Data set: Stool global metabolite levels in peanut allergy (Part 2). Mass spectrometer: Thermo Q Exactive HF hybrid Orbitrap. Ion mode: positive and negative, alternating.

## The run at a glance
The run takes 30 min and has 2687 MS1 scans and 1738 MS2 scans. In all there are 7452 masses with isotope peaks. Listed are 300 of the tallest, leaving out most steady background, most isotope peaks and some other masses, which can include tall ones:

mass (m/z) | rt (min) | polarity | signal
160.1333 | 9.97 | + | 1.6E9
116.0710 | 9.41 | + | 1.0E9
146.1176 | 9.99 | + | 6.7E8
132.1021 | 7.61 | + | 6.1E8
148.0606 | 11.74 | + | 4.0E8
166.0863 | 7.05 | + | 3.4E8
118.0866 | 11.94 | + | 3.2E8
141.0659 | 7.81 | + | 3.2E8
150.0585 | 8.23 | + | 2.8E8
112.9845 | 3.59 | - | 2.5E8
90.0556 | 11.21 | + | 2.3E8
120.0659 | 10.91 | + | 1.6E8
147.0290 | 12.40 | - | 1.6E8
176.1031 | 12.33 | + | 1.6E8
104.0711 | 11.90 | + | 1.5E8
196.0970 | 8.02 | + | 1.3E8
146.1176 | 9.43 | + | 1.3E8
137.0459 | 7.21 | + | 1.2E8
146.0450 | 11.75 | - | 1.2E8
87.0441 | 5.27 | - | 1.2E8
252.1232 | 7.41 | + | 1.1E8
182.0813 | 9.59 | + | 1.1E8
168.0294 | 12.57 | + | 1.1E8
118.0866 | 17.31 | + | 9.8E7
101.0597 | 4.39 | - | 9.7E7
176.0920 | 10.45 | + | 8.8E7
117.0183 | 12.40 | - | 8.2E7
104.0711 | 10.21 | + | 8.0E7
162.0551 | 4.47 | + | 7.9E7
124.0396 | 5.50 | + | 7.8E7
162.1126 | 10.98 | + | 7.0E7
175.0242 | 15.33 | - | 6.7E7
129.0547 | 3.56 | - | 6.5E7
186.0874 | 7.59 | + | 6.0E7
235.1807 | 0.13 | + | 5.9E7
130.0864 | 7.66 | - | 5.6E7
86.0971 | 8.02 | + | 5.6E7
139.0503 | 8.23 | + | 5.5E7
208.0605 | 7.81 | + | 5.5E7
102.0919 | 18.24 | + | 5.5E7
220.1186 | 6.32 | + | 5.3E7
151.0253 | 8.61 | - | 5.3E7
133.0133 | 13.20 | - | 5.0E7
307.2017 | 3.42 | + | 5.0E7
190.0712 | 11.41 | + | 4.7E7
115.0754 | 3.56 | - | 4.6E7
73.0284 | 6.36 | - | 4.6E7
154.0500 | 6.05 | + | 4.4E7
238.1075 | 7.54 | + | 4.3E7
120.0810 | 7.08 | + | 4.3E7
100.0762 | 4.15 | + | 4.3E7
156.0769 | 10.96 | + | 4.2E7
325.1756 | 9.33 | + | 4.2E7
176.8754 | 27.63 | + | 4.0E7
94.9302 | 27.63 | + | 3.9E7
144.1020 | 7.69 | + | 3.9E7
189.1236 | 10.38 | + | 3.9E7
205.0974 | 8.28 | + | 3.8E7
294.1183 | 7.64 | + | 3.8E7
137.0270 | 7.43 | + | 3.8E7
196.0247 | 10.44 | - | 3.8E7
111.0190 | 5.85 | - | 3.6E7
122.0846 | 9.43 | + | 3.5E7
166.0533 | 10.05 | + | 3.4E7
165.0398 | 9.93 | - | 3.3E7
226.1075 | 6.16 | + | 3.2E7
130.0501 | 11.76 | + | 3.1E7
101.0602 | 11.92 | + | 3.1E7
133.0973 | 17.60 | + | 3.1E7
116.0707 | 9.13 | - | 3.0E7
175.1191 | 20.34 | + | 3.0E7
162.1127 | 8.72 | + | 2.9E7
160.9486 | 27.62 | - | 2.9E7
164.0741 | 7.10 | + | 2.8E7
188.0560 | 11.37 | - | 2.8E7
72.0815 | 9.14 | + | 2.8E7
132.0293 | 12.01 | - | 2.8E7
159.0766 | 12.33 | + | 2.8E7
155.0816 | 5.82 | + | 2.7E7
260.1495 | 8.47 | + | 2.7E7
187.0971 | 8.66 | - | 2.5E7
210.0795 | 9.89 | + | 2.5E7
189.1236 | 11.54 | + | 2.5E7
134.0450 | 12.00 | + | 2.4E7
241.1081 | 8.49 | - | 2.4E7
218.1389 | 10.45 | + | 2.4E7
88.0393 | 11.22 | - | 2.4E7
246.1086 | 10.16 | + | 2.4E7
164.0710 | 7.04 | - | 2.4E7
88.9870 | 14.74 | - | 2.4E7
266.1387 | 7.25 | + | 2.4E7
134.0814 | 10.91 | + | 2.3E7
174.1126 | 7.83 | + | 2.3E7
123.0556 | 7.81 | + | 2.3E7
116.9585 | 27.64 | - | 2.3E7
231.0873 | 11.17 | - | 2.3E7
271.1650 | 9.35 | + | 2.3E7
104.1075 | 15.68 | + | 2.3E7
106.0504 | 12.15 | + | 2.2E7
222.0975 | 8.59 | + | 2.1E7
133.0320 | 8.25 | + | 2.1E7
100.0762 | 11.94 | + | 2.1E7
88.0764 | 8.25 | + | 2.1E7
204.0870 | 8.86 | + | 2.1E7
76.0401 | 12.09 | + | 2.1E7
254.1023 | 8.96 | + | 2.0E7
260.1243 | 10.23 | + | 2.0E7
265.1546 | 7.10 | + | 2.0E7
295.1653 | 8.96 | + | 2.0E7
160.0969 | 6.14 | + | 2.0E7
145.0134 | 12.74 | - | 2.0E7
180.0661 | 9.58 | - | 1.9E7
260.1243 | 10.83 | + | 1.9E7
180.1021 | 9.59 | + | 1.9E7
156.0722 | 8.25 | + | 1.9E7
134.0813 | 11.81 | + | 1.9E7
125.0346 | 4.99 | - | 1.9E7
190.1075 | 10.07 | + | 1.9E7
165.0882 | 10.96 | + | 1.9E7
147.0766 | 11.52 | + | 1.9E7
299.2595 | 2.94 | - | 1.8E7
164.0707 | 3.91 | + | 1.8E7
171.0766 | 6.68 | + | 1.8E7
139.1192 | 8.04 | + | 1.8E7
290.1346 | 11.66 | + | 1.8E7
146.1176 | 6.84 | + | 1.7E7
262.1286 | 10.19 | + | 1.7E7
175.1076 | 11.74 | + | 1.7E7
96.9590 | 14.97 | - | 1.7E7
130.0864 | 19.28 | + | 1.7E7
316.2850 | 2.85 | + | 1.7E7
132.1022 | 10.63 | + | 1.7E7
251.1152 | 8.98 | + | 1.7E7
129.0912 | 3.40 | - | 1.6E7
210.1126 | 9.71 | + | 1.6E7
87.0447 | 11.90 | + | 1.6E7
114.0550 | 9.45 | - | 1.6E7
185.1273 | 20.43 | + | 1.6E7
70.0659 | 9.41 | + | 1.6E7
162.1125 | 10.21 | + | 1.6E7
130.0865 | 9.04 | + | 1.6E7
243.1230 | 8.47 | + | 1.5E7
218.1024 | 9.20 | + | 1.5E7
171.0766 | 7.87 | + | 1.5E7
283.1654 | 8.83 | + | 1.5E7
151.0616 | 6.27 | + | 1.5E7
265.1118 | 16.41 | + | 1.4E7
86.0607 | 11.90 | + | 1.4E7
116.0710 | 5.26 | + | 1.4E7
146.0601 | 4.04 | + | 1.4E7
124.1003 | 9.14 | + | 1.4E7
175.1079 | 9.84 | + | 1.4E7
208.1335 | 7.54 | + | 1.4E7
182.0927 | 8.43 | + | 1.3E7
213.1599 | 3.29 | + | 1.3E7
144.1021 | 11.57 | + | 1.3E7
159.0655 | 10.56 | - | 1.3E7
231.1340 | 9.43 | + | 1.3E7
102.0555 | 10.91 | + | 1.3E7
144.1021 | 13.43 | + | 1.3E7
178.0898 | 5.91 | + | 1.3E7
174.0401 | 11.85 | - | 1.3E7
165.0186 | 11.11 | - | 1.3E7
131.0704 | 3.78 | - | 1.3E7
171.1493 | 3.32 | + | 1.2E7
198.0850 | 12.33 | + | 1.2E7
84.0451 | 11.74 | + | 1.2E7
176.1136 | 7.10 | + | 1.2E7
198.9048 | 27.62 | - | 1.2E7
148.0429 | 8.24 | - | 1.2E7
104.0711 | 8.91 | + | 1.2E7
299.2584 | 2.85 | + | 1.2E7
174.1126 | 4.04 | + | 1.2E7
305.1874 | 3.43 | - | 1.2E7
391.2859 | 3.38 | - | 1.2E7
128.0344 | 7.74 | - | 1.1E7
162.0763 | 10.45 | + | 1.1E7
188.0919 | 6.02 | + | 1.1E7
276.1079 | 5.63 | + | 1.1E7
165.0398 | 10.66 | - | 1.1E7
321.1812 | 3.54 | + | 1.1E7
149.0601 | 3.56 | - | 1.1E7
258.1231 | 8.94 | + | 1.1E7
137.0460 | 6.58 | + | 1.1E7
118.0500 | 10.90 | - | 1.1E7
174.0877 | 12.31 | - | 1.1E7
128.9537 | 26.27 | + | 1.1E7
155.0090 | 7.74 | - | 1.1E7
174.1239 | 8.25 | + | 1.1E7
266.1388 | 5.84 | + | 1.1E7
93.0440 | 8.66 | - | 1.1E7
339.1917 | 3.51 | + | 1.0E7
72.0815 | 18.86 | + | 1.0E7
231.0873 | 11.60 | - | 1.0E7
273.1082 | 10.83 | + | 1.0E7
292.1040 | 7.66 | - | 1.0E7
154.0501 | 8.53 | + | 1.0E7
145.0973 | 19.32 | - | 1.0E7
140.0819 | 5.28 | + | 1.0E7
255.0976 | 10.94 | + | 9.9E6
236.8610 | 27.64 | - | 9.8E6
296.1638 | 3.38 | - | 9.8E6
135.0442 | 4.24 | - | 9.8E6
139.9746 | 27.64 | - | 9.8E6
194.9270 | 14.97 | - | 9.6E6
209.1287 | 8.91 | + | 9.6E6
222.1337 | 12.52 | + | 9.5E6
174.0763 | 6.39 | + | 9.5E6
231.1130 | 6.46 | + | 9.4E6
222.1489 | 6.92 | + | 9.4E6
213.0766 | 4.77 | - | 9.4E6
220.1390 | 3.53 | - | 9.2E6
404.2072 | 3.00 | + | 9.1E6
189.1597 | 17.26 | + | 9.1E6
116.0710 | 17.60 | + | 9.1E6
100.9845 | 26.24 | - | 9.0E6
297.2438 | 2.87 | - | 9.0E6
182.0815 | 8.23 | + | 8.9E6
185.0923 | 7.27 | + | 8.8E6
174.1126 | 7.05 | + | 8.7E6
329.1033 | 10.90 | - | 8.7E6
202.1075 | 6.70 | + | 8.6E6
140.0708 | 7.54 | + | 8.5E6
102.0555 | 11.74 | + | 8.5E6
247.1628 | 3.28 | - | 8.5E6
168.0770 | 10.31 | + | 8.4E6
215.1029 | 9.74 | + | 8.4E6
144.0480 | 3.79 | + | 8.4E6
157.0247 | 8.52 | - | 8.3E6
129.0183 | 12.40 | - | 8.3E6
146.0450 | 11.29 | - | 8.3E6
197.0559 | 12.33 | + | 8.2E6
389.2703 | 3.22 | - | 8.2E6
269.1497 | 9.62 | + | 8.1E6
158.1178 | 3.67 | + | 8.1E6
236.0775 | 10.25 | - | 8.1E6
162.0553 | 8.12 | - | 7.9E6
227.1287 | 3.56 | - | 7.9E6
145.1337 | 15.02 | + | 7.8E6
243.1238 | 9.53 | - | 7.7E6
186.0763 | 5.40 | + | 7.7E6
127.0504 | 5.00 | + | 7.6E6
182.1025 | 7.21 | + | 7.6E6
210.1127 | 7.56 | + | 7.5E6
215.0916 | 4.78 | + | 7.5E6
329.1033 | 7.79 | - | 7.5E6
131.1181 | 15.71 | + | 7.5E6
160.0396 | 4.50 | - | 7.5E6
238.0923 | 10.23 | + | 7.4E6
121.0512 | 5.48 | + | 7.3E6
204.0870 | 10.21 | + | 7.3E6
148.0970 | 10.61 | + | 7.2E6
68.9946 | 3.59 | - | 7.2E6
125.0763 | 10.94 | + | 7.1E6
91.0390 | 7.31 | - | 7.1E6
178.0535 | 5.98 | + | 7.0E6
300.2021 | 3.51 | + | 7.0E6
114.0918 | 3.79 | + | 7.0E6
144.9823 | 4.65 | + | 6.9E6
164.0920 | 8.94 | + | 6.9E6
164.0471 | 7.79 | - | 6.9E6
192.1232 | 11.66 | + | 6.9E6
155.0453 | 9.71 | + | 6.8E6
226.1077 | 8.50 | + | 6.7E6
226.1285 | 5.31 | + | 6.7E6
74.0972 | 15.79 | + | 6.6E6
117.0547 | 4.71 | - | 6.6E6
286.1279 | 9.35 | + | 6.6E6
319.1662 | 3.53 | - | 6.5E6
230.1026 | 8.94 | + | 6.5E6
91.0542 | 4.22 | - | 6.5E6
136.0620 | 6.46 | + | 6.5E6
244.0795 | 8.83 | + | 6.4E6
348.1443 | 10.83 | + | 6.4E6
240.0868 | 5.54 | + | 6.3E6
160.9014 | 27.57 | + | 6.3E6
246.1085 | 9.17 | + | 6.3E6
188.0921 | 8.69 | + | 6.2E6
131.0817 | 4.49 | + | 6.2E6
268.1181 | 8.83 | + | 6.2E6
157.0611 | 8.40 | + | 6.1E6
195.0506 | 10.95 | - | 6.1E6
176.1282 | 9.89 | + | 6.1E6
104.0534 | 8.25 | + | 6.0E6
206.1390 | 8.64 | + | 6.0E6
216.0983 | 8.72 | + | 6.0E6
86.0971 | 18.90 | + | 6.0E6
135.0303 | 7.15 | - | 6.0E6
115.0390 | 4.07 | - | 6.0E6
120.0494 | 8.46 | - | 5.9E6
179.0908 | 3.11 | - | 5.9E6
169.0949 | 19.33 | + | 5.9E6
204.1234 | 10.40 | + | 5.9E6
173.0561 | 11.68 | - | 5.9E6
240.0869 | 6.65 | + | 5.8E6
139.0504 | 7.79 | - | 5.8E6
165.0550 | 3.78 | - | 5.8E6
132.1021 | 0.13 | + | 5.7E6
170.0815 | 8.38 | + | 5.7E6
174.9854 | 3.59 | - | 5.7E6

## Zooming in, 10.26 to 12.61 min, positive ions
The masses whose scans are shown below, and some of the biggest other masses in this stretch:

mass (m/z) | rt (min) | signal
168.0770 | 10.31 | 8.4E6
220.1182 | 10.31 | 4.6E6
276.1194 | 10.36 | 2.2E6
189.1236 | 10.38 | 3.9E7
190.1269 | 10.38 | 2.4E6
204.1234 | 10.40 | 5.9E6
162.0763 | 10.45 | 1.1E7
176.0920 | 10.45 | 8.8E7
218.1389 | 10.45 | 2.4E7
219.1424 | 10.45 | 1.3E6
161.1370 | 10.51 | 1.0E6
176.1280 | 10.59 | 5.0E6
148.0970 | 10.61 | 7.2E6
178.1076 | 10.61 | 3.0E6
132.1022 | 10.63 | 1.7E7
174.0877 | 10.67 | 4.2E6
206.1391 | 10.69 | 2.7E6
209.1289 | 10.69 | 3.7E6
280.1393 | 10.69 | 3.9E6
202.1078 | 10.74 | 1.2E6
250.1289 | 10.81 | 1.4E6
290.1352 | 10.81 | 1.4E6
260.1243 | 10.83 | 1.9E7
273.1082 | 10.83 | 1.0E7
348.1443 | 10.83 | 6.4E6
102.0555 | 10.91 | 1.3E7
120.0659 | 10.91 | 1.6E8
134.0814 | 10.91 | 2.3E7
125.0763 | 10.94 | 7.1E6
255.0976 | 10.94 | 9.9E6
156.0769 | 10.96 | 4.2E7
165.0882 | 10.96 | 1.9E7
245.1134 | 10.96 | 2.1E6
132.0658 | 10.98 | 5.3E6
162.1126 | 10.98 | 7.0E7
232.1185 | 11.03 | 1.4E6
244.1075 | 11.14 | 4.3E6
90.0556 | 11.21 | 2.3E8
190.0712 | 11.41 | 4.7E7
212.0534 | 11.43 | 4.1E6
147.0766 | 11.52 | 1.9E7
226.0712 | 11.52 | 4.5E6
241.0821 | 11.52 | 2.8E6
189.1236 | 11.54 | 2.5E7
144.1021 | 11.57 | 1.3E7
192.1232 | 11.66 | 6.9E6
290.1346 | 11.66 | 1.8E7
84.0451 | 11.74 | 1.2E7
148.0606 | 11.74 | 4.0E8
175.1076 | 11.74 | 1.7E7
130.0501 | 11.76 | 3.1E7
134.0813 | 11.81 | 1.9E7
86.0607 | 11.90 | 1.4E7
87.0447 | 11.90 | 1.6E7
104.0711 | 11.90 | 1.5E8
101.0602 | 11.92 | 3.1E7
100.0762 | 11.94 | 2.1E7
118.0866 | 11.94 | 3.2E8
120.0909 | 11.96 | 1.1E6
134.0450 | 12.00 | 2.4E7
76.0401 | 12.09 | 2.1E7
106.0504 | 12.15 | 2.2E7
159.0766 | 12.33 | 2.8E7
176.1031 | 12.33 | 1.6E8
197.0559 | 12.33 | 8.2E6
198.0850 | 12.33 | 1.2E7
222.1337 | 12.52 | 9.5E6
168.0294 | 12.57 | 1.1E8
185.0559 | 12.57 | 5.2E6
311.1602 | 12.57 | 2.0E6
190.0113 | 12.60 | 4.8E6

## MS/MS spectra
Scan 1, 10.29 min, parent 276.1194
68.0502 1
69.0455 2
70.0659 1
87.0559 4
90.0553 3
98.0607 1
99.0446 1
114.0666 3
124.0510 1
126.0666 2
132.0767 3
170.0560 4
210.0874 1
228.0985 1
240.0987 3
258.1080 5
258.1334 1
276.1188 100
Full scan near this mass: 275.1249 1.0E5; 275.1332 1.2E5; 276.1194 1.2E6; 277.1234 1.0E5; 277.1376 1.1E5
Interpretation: The ion is C10H18N3O6+.
Peak assignments:
68.0502 = C4H6N+
69.0455 = C3H5N2+
70.0659 = C4H8N+
87.0559 = C3H7N2O+
90.0553 = C3H8NO2+
98.0607 = C5H8NO+
99.0446 = C5H7O2+
114.0666 = C4H8N3O+
124.0510 = C5H6N3O+
126.0666 = C5H8N3O+
132.0767 = C4H10N3O2+
170.0560 = C6H8N3O3+
210.0874 = C9H12N3O3+
228.0985 = C9H14N3O4+ (loss of CH4O2)
240.0987 = C10H14N3O4+ (loss of 2 H2O)
258.1080 = C10H16N3O5+ (loss of H2O)
276.1188 = C10H18N3O6+ (precursor)

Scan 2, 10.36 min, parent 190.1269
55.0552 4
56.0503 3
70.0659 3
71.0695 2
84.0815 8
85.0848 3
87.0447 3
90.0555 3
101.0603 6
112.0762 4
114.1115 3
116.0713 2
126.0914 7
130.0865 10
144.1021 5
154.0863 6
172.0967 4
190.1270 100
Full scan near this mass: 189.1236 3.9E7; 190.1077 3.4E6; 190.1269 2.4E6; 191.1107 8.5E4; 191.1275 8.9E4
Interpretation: Ion C8H17N2O3+, likely [M+H]+ of C8H16N2O3; structure open. Class: Carboxylic acids and derivatives. What was isolated is the M+1 isotope of that ion. The spectrum may be mixed.

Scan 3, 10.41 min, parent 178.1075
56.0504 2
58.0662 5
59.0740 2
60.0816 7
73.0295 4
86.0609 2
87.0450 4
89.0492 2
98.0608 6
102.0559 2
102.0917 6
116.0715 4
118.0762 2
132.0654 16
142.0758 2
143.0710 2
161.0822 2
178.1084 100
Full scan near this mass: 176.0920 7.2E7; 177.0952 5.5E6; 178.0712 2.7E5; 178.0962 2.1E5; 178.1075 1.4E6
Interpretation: The ion is C7H16NO4+.
Peak assignments:
56.0504 = C3H6N+
58.0662 = C3H8N+
60.0816 = C3H10N+
73.0295 = C3H5O2+
86.0609 = C4H8NO+ (loss of C3H8O3)
87.0450 = C4H7O2+ (loss of C3H9NO2)
98.0608 = C5H8NO+
102.0559 = C4H8NO2+ (loss of C3H8O2)
102.0917 = C5H12NO+ (loss of C2H4O3)
116.0715 = C5H10NO2+ (loss of C2H6O2)
132.0654 = C5H10NO3+ (loss of C2H6O)
143.0710 = C7H11O3+ (loss of H2O + NH3)
178.1084 = C7H16NO4+ (precursor)

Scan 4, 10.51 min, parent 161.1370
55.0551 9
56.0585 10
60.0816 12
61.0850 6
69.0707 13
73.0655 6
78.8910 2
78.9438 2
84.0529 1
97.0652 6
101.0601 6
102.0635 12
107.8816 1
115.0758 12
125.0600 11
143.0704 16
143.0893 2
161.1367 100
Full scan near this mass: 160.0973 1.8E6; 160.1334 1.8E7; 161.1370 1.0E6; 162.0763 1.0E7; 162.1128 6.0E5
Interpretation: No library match. No formula scored well. Precursor loses C3H9N to 102.0635.

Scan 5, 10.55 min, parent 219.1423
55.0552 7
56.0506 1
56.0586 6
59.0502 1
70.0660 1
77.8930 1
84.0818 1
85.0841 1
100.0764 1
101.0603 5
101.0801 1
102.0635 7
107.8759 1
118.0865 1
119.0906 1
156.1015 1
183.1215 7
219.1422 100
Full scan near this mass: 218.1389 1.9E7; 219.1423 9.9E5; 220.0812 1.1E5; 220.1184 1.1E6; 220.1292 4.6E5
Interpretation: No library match. No formula scored well. Precursor loses 2 H2O to 183.1215. Small ions: 101.0603 C5H9O2+.

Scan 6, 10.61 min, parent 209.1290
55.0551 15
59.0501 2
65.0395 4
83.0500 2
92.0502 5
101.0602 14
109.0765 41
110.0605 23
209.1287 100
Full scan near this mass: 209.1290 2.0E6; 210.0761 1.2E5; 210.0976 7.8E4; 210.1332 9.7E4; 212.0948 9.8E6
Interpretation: Ion formula probably C11H17N2O2+.
Peak assignments:
55.0551 = C4H7+
59.0501 = C3H7O+
65.0395 = C5H5+
83.0500 = C5H7O+
92.0502 = C6H6N+
101.0602 = C5H9O2+
109.0765 = C6H9N2+
110.0605 = C6H8NO+ (loss of C5H9NO)
209.1287 = C11H17N2O2+ (precursor)

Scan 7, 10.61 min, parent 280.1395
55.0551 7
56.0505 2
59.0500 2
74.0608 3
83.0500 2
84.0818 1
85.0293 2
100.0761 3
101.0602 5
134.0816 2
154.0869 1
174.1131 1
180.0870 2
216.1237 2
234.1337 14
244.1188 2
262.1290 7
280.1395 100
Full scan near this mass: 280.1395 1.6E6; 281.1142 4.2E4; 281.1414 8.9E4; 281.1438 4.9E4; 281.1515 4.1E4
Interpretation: Ion C11H22NO7+, likely [M+H]+ of C11H21NO7; structure open. Class: Carboxylic acids and derivatives.
Peak assignments:
55.0551 = C4H7+
56.0505 = C3H6N+
59.0500 = C3H7O+
74.0608 = C3H8NO+
83.0500 = C5H7O+
84.0818 = C5H10N+
85.0293 = C4H5O2+
100.0761 = C5H10NO+
101.0602 = C5H9O2+
134.0816 = C5H12NO3+
154.0869 = C8H12NO2+
174.1131 = C8H16NO3+
180.0870 = C6H14NO5+
216.1237 = C10H18NO4+ (loss of CH2O2 + H2O)
234.1337 = C10H20NO5+ (loss of CH2O2)
244.1188 = C11H18NO5+ (loss of 2 H2O)
262.1290 = C11H20NO6+ (loss of H2O)
280.1395 = C11H22NO7+ (precursor)

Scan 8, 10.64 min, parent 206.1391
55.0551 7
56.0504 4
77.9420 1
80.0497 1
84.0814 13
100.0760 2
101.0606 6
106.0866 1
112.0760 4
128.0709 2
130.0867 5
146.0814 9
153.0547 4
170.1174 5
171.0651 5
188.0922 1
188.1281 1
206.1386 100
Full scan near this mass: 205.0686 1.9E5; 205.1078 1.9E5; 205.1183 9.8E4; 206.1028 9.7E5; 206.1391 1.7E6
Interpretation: The ion is C9H20NO4+.
Peak assignments:
55.0551 = C4H7+
56.0504 = C3H6N+
80.0497 = C5H6N+
84.0814 = C5H10N+
100.0760 = C5H10NO+
101.0606 = C5H9O2+
106.0866 = C4H12NO2+
112.0760 = C6H10NO+
128.0709 = C6H10NO2+
130.0867 = C6H12NO2+ (loss of C3H8O2)
146.0814 = C6H12NO3+ (loss of C3H8O)
170.1174 = C9H16NO2+ (loss of 2 H2O)
188.1281 = C9H18NO3+ (loss of H2O)
206.1386 = C9H20NO4+ (precursor)

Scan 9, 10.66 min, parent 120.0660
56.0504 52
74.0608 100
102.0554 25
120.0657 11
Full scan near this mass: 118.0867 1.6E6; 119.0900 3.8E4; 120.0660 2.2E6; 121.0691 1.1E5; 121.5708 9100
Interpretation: Ion C4H10NO3+, likely [M+H]+ of C4H9NO3; structure open. Class: Carboxylic acids and derivatives.
Peak assignments:
56.0504 = C3H6N+ (loss of CH2O2 + H2O)
74.0608 = C3H8NO+ (loss of CH2O2)
102.0554 = C4H8NO2+ (loss of H2O)
120.0657 = C4H10NO3+ (precursor)

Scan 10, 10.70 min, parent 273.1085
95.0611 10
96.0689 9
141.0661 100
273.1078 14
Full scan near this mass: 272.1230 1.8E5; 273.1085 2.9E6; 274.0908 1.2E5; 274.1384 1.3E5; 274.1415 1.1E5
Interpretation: Ion formula probably C11H17N2O6+.
Peak assignments:
95.0611 = C5H7N2+
141.0661 = C6H9N2O2+
273.1078 = C11H17N2O6+ (precursor)

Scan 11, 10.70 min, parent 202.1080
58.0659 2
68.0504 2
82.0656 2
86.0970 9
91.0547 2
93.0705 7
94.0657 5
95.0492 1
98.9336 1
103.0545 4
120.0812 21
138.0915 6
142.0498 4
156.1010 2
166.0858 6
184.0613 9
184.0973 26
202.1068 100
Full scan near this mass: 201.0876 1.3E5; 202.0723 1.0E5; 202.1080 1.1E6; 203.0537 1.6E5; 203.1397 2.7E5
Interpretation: Ion C9H16NO4+, likely [M+H]+ of C9H15NO4; structure open.
Peak assignments:
58.0659 = C3H8N+
68.0504 = C4H6N+
82.0656 = C5H8N+
86.0970 = C5H12N+
91.0547 = C7H7+
93.0705 = C7H9+
94.0657 = C6H8N+
95.0492 = C6H7O+
103.0545 = C8H7+
120.0812 = C8H10N+
138.0915 = C8H12NO+ (loss of CH2O2 + H2O)
142.0498 = C6H8NO3+ (loss of C3H8O)
166.0858 = C9H12NO2+ (loss of 2 H2O)
184.0973 = C9H14NO3+ (loss of H2O)
202.1068 = C9H16NO4+ (precursor)

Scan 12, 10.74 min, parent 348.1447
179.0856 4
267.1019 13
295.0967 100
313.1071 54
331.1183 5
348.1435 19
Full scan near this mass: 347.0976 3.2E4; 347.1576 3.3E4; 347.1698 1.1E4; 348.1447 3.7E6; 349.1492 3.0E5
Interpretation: The ion is C18H22NO6+.
Peak assignments:
179.0856 = C14H11+
267.1019 = C17H15O3+
295.0967 = C18H15O4+ (loss of 2 H2O + NH3)
313.1071 = C18H17O5+ (loss of H2O + NH3)
331.1183 = C18H19O6+ (loss of NH3)
348.1435 = C18H22NO6+ (precursor)

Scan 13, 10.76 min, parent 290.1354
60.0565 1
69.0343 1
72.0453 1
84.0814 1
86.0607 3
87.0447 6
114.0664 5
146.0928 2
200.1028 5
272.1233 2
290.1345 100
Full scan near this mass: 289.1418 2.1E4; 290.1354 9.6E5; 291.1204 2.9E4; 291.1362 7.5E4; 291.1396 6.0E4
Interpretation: Ion formula probably C11H20N3O6+.
Peak assignments:
69.0343 = C4H5O+
72.0453 = C3H6NO+
84.0814 = C5H10N+
86.0607 = C4H8NO+
87.0447 = C4H7O2+
114.0664 = C4H8N3O+
146.0928 = C5H12N3O2+
200.1028 = C8H14N3O3+ (loss of C3H6O3)
272.1233 = C11H18N3O5+ (loss of H2O)
290.1345 = C11H20N3O6+ (precursor)

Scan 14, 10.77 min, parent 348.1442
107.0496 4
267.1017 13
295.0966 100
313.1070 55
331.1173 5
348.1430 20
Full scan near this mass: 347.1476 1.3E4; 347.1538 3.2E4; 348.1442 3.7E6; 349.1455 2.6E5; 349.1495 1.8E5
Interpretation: The ion is C18H22NO6+.
Peak assignments:
107.0496 = C7H7O+
267.1017 = C17H15O3+
295.0966 = C18H15O4+ (loss of 2 H2O + NH3)
313.1070 = C18H17O5+ (loss of H2O + NH3)
331.1173 = C18H19O6+ (loss of NH3)
348.1430 = C18H22NO6+ (precursor)

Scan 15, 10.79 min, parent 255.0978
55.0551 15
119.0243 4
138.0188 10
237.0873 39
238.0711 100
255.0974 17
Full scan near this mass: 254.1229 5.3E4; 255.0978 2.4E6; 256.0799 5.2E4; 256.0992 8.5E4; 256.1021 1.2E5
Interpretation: The ion is C11H15N2O5+.
Peak assignments:
55.0551 = C4H7+
138.0188 = C6H4NO3+
237.0873 = C11H13N2O4+ (loss of H2O)
238.0711 = C11H12NO5+ (loss of NH3)
255.0974 = C11H15N2O5+ (precursor)

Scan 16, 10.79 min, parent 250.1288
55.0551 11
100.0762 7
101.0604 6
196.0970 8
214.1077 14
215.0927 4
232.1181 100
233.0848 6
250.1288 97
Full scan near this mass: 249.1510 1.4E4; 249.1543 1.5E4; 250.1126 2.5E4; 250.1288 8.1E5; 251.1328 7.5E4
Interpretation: Ion C10H20NO6+, likely [M+H]+ of C10H19NO6; structure open.
Peak assignments:
55.0551 = C4H7+
100.0762 = C5H10NO+
101.0604 = C5H9O2+
196.0970 = C10H14NO3+ (loss of 3 H2O)
214.1077 = C10H16NO4+ (loss of 2 H2O)
215.0927 = C10H15O5+ (loss of H2O + NH3)
232.1181 = C10H18NO5+ (loss of H2O)
250.1288 = C10H20NO6+ (precursor)
Possible structures for C10H19NO6 [M+H]+ (probability):
O=C(O)CCCCNCC1(O)OCC(O)C1O (22%)
O=C(O)CCCCNCC(=O)C(O)C(O)CO (in silico) (7%)
not listed (71%)

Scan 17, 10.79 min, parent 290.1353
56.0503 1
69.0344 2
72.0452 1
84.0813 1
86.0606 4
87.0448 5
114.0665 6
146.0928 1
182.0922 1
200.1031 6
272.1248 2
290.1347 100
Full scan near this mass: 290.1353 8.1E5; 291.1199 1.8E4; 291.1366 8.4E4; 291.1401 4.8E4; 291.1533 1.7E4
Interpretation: Ion formula probably C11H20N3O6+.
Peak assignments:
56.0503 = C3H6N+
69.0344 = C4H5O+
72.0452 = C3H6NO+
84.0813 = C5H10N+
86.0606 = C4H8NO+
87.0448 = C4H7O2+
114.0665 = C4H8N3O+
146.0928 = C5H12N3O2+
182.0922 = C8H12N3O2+
200.1031 = C8H14N3O3+ (loss of C3H6O3)
272.1248 = C11H18N3O5+ (loss of H2O)
290.1347 = C11H20N3O6+ (precursor)

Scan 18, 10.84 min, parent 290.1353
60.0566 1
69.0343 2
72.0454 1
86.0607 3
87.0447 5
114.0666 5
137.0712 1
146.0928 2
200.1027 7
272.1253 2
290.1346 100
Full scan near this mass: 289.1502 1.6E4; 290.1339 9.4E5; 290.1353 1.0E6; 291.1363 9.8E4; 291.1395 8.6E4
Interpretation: Ion formula probably C11H20N3O6+.
Peak assignments:
69.0343 = C4H5O+
72.0454 = C3H6NO+
86.0607 = C4H8NO+
87.0447 = C4H7O2+
114.0666 = C4H8N3O+
137.0712 = C7H9N2O+
146.0928 = C5H12N3O2+
200.1027 = C8H14N3O3+ (loss of C3H6O3)
272.1253 = C11H18N3O5+ (loss of H2O)
290.1346 = C11H20N3O6+ (precursor)

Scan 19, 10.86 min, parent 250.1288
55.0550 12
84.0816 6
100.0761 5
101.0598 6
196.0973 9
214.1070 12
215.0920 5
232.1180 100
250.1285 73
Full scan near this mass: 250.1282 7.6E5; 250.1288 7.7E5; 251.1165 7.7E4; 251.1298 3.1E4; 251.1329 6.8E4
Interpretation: Ion C10H20NO6+, likely [M+H]+ of C10H19NO6; structure open.
Peak assignments:
55.0550 = C4H7+
84.0816 = C5H10N+
100.0761 = C5H10NO+
101.0598 = C5H9O2+
196.0973 = C10H14NO3+ (loss of 3 H2O)
214.1070 = C10H16NO4+ (loss of 2 H2O)
215.0920 = C10H15O5+ (loss of H2O + NH3)
232.1180 = C10H18NO5+ (loss of H2O)
250.1285 = C10H20NO6+ (precursor)
Possible structures for C10H19NO6 [M+H]+ (probability):
O=C(O)CCCCNCC1(O)OCC(O)C1O (22%)
O=C(O)CCCCNCC(=O)C(O)C(O)CO (in silico) (7%)
not listed (71%)

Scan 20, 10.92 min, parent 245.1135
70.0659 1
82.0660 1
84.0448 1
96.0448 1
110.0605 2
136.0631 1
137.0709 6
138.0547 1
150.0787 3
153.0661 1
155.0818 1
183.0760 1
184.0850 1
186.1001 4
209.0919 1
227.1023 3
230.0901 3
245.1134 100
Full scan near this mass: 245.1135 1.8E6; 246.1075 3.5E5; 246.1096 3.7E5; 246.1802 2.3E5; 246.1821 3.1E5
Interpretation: [M+H]+ of C10H16N2O5, probably palythine, COC1C(=N)CC(O)(CO)CC1=NCC(=O)O. Class: Carboxylic acids and derivatives.
Peak assignments:
70.0659 = C4H8N+
82.0660 = C5H8N+
84.0448 = C4H6NO+
96.0448 = C5H6NO+
110.0605 = C6H8NO+
136.0631 = C7H8N2O+•
137.0709 = C7H9N2O+
138.0547 = C7H8NO2+
150.0787 = C8H10N2O+•
153.0661 = C7H9N2O2+ (loss of C3H8O3)
155.0818 = C7H11N2O2+ (loss of C3H6O3)
183.0760 = C8H11N2O3+ (loss of C2H6O2)
184.0850 = C8H12N2O3+•
209.0919 = C10H13N2O3+ (loss of 2 H2O)
227.1023 = C10H15N2O4+ (loss of H2O)
230.0901 = C9H14N2O5+•
245.1134 = C10H17N2O5+ (precursor)
Possible structures for C10H16N2O5 [M+H]+ (probability):
palythine, COC1C(=N)CC(O)(CO)CC1=NCC(=O)O (90%)
not listed (10%)

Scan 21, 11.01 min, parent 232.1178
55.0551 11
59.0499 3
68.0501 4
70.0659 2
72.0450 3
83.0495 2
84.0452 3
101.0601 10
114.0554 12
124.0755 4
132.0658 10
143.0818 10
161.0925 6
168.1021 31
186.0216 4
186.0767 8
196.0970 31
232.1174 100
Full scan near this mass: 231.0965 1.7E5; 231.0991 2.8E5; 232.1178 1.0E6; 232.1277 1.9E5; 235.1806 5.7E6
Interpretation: Ion C10H18NO5+, likely [M+H]+ of C10H17NO5; structure open.
Peak assignments:
55.0551 = C4H7+
59.0499 = C3H7O+
68.0501 = C4H6N+
70.0659 = C4H8N+
72.0450 = C3H6NO+
83.0495 = C5H7O+
84.0452 = C4H6NO+
101.0601 = C5H9O2+
114.0554 = C5H8NO2+
124.0755 = C7H10NO+
132.0658 = C5H10NO3+
168.1021 = C9H14NO2+ (loss of CH2O2 + H2O)
186.0767 = C8H12NO4+ (loss of C2H6O)
196.0970 = C10H14NO3+ (loss of 2 H2O)
232.1174 = C10H18NO5+ (precursor)
Possible structures for C10H17NO5 [M+H]+ (probability):
O=C(O)CCCCN1CC(O)CC1C(=O)O (in silico) (17%)
O=C(O)CCCCN1CC(=O)C(O)C1CO (4%)
not listed (79%)

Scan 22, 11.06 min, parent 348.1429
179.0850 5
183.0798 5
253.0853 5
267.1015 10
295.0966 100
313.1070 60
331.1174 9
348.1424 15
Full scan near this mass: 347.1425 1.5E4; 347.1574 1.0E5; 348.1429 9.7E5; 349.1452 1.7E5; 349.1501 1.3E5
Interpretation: Ion C18H22NO6+, likely [M+NH4]+ of C18H18O6; structure open.
Peak assignments:
179.0850 = C14H11+
183.0798 = C13H11O+
253.0853 = C16H13O3+
267.1015 = C17H15O3+
295.0966 = C18H15O4+ (loss of 2 H2O + NH3)
313.1070 = C18H17O5+ (loss of H2O + NH3)
331.1174 = C18H19O6+ (loss of NH3)
348.1424 = C18H22NO6+ (precursor)
Possible structures for C18H18O6 [M+NH4]+ (probability):
O=C(O)CCc1ccc(O)c(-c2cc(CCC(=O)O)ccc2O)c1 (9%)
2,2-bis(3-hydroxyphenyl)hexanedioic acid, O=C(O)CCCC(C(=O)O)(c1cccc(O)c1)c1cccc(O)c1 (4%)
O=C(O)CCc1cccc(O)c1-c1c(O)cccc1CCC(=O)O (in silico) (3%)
not listed (84%)

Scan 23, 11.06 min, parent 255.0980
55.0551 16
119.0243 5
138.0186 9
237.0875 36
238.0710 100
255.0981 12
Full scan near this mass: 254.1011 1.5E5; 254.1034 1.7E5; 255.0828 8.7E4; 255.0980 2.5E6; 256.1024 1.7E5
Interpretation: The ion is C11H15N2O5+.
Peak assignments:
55.0551 = C4H7+
138.0186 = C6H4NO3+
237.0875 = C11H13N2O4+ (loss of H2O)
238.0710 = C11H12NO5+ (loss of NH3)
255.0981 = C11H15N2O5+ (precursor)

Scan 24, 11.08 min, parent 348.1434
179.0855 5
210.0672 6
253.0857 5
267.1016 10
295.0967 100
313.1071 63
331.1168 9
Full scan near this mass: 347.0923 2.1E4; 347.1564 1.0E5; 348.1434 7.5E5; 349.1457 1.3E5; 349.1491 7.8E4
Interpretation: Ion C18H22NO6+, likely [M+NH4]+ of C18H18O6; structure open.
Peak assignments:
179.0855 = C14H11+
253.0857 = C16H13O3+
267.1016 = C17H15O3+
295.0967 = C18H15O4+ (loss of 2 H2O + NH3)
313.1071 = C18H17O5+ (loss of H2O + NH3)
331.1168 = C18H19O6+ (loss of NH3)
Possible structures for C18H18O6 [M+NH4]+ (probability):
O=C(O)CCc1ccc(O)c(-c2cc(CCC(=O)O)ccc2O)c1 (9%)
2,2-bis(3-hydroxyphenyl)hexanedioic acid, O=C(O)CCCC(C(=O)O)(c1cccc(O)c1)c1cccc(O)c1 (4%)
O=C(O)CCc1cccc(O)c1-c1c(O)cccc1CCC(=O)O (in silico) (3%)
not listed (84%)

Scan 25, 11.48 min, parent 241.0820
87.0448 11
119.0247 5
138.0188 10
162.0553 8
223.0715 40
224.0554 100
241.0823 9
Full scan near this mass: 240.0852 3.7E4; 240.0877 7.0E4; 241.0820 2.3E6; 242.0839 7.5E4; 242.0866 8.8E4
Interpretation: Ion C10H13N2O5+, likely [M+H]+ of C10H12N2O5; structure open.
Peak assignments:
87.0448 = C4H7O2+
138.0188 = C6H4NO3+
162.0553 = C9H8NO2+ (loss of CH5NO3)
223.0715 = C10H11N2O4+ (loss of H2O)
224.0554 = C10H10NO5+ (loss of NH3)
241.0823 = C10H13N2O5+ (precursor)

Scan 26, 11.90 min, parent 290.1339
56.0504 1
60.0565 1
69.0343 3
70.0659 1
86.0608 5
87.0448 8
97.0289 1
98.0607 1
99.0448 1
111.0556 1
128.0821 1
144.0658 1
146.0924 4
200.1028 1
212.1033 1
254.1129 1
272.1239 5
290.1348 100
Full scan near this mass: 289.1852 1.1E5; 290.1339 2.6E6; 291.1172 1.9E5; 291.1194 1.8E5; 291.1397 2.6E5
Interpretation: The ion is C11H20N3O6+.
Peak assignments:
56.0504 = C3H6N+
69.0343 = C4H5O+
70.0659 = C4H8N+
86.0608 = C4H8NO+
87.0448 = C4H7O2+
97.0289 = C5H5O2+
98.0607 = C5H8NO+
99.0448 = C5H7O2+
111.0556 = C5H7N2O+
128.0821 = C5H10N3O+
144.0658 = C6H10NO3+
146.0924 = C5H12N3O2+
200.1028 = C8H14N3O3+ (loss of C3H6O3)
212.1033 = C9H14N3O3+ (loss of C2H6O3)
254.1129 = C11H16N3O4+ (loss of 2 H2O)
272.1239 = C11H18N3O5+ (loss of H2O)
290.1348 = C11H20N3O6+ (precursor)

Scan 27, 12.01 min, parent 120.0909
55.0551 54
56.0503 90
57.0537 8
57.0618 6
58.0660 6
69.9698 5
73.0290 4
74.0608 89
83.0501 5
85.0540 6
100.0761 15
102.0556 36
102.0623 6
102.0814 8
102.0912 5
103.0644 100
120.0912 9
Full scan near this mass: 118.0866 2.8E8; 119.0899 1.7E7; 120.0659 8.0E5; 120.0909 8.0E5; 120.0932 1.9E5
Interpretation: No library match. No formula scored well. Precursor loses NH3 to 103.0644. Small ions: 74.0608 C3H8NO+, 58.0660 C3H8N+, 55.0551 C4H7+. The spectrum may be mixed.

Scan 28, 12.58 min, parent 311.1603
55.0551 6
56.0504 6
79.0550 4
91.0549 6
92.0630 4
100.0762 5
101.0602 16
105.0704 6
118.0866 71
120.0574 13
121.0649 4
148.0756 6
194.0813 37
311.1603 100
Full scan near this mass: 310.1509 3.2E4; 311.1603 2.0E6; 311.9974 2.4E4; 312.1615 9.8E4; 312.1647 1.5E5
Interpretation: Ion formula probably C15H23N2O5+. This ion alone may not settle the call.
Peak assignments:
55.0551 = C4H7+
56.0504 = C3H6N+
79.0550 = C6H7+
91.0549 = C7H7+
100.0762 = C5H10NO+
101.0602 = C5H9O2+
105.0704 = C8H9+
118.0866 = C5H12NO2+
120.0574 = C8H8O+•
121.0649 = C8H9O+
148.0756 = C9H10NO+
194.0813 = C10H12NO3+
311.1603 = C15H23N2O5+ (precursor)

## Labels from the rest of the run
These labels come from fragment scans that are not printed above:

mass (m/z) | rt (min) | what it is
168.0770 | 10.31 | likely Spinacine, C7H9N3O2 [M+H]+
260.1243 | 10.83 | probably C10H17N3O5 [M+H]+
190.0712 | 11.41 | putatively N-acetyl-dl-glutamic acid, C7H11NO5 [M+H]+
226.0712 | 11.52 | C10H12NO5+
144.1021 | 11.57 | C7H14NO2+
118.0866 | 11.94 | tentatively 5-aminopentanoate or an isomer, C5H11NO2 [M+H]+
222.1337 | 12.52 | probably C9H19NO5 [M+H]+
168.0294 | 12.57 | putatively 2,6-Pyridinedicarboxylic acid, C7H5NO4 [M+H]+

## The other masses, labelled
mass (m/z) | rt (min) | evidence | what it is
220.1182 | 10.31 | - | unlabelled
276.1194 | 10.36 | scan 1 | C10H18N3O6+
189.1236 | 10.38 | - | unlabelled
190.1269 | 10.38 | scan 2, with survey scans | probably an isotope peak of 189.1236
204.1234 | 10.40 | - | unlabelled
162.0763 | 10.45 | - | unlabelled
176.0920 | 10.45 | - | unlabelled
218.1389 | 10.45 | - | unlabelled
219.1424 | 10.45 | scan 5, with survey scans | probably an isotope peak of 218.1389
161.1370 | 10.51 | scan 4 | unlabelled
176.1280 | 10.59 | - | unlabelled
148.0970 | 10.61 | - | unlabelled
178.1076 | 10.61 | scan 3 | C7H16NO4+
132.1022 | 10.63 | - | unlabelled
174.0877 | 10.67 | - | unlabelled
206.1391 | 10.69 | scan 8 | C9H20NO4+
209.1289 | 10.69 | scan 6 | tentatively C11H17N2O2+
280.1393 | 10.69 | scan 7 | probably C11H21NO7 [M+H]+
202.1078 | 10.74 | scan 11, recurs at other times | probably C9H15NO4 [M+H]+ (perhaps background, or a peak's tail)
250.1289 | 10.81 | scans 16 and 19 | probably C10H19NO6 [M+H]+
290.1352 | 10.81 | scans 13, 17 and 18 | tentatively C11H20N3O6+
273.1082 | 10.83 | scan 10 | tentatively C11H17N2O6+
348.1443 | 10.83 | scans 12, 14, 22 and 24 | probably C18H18O6 [M+NH4]+
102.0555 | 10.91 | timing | probably [M+H-H2O]+ of the molecule that gives 120.0659 (C4H9NO3)
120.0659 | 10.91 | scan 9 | probably C4H9NO3 [M+H]+
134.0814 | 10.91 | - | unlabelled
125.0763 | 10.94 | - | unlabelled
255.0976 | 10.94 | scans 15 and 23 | C11H15N2O5+
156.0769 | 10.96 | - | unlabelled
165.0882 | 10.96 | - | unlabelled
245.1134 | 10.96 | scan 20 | likely palythine, C10H16N2O5 [M+H]+
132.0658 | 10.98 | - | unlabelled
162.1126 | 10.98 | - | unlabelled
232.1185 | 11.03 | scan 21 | probably C10H17NO5 [M+H]+
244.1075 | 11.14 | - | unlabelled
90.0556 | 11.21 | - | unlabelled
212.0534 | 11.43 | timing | probably [M+Na]+ of the molecule that gives 190.0712 (putatively N-acetyl-dl-glutamic acid)
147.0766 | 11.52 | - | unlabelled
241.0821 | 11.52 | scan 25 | probably C10H12N2O5 [M+H]+
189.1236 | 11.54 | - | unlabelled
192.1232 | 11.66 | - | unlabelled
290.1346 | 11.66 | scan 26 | C11H20N3O6+
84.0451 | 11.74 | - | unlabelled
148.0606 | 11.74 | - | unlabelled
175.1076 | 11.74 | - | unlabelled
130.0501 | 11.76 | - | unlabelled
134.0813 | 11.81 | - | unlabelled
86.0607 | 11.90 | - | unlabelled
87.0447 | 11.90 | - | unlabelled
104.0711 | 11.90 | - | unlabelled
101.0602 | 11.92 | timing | probably [M+H-NH3]+ of the molecule that gives 118.0866 (tentatively 5-aminopentanoate or an isomer)
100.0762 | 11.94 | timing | probably [M+H-H2O]+ of the molecule that gives 118.0866 (tentatively 5-aminopentanoate or an isomer)
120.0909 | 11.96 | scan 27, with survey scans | probably an isotope peak of 118.0866
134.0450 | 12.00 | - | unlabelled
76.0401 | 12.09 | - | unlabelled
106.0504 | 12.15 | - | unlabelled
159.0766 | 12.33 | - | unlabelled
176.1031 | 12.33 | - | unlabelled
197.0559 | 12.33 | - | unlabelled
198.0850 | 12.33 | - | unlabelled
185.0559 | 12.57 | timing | probably [M+NH4]+ of the molecule that gives 168.0294 (putatively 2,6-Pyridinedicarboxylic acid)
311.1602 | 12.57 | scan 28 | tentatively C15H23N2O5+
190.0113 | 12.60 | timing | probably [M+Na]+ of the molecule that gives 168.0294 (putatively 2,6-Pyridinedicarboxylic acid)

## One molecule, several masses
- At 10.91 min, 2 masses probably come from one molecule, C4H9NO3: 120.0659 [M+H]+ and 102.0555 [M+H-H2O]+.
- At 11.41 min, 2 masses probably come from one molecule, putatively N-acetyl-dl-glutamic acid (C7H11NO5): 190.0712 [M+H]+ and 212.0534 [M+Na]+.
- At 11.94 min, 3 masses probably come from one molecule, tentatively 5-aminopentanoate or an isomer (C5H11NO2): 118.0866 [M+H]+, 100.0762 [M+H-H2O]+ and 101.0602 [M+H-NH3]+.
- At 12.57 min, 3 masses probably come from one molecule, putatively 2,6-Pyridinedicarboxylic acid (C7H5NO4): 168.0294 [M+H]+, 190.0113 [M+Na]+ and 185.0559 [M+NH4]+.